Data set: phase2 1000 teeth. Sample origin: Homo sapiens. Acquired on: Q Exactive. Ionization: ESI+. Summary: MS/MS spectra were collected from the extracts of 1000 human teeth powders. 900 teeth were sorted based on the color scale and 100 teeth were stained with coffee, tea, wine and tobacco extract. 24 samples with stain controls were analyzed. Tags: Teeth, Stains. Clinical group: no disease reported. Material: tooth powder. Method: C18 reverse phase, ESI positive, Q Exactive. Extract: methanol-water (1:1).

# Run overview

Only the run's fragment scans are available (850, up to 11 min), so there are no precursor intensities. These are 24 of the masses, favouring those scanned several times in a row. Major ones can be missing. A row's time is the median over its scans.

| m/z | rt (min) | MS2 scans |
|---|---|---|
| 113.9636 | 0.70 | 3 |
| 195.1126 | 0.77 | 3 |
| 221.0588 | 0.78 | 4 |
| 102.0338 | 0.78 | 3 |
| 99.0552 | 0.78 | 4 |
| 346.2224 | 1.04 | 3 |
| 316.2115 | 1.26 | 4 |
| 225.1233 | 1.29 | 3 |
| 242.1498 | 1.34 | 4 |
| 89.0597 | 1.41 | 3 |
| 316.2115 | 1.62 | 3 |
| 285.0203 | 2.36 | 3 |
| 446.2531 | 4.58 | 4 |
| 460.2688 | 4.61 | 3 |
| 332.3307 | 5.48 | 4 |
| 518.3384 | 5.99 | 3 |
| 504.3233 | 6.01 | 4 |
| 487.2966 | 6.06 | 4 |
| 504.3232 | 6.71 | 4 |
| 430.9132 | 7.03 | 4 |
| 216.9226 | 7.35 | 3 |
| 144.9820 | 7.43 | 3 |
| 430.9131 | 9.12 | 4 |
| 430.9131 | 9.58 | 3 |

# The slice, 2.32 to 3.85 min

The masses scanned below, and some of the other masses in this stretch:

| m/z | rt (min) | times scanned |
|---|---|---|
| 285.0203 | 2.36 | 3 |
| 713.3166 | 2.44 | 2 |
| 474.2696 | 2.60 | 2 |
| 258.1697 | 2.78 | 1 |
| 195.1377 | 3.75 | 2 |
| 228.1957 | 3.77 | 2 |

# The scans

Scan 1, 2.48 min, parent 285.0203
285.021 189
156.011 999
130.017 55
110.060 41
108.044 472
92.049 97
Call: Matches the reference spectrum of Sulfachloropyridazine. Formula C10H9ClN4O2S, ion [M+H]+, structure Nc1ccc(S(=O)(=O)Nc2ccc(Cl)nn2)cc1. Belongs to Benzenoids / Benzene and substituted derivatives.
Annotated peaks: 92.049 C6H6N+; 108.044 C6H6NO+; 110.060 C6H8NO+; 130.017 C4H5ClN3+; 156.011 C6H6NO2S+; 285.021 C10H10ClN4O2S+ precursor

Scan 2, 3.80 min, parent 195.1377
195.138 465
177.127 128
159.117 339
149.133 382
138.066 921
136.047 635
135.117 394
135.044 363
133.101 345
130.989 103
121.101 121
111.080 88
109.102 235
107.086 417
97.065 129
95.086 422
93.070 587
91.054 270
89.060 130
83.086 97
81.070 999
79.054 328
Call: The ion is C12H19O2+. Confidence 1.00.
Annotated peaks: 79.054 C6H7+; 81.070 C6H9+; 83.086 C6H11+; 91.054 C7H7+; 93.070 C7H9+; 95.086 C7H11+; 97.065 C6H9O+ (loss of C6H10O); 107.086 C8H11+ (loss of C4H8O2); 109.102 C8H13+ (loss of C4H6O2); 111.080 C7H11O+ (loss of C5H8O); 121.101 C9H13+ (loss of C3H6O2); 133.101 C10H13+ (loss of C2H6O2); 135.117 C10H15+ (loss of C2H4O2); 149.133 C11H17+ (loss of CH2O2); 159.117 C12H15+ (loss of 2 H2O); 177.127 C12H17O+ (loss of H2O); 195.138 C12H19O2+ precursor

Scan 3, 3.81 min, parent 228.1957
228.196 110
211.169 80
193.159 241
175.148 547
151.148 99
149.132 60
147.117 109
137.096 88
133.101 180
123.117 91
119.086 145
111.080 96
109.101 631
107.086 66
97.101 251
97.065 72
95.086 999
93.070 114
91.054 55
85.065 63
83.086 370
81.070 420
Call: The ion is C13H26NO2+. Confidence 1.00. Likely class: Fatty Acyls.
Annotated peaks: 81.070 C6H9+; 83.086 C6H11+; 85.065 C5H9O+; 91.054 C7H7+; 93.070 C7H9+; 95.086 C7H11+; 97.065 C6H9O+; 97.101 C7H13+; 107.086 C8H11+; 109.101 C8H13+; 111.080 C7H11O+; 119.086 C9H11+; 123.117 C9H15+; 133.101 C10H13+; 147.117 C11H15+; 149.132 C11H17+; 151.148 C11H19+ (loss of C2H7NO2); 175.148 C13H19+ (loss of 2 H2O + NH3); 193.159 C13H21O+ (loss of H2O + NH3); 211.169 C13H23O2+ (loss of NH3); 228.196 C13H26NO2+ precursor

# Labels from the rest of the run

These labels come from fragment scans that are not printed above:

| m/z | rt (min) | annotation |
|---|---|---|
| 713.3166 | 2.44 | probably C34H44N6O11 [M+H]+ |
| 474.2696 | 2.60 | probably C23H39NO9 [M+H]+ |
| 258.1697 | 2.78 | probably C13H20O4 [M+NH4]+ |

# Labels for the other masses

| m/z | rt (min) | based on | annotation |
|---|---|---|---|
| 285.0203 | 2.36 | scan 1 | putatively Sulfachloropyridazine, C10H9ClN4O2S [M+H]+, often an added standard |
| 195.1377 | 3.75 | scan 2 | C12H19O2+ |
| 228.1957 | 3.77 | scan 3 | C13H26NO2+ |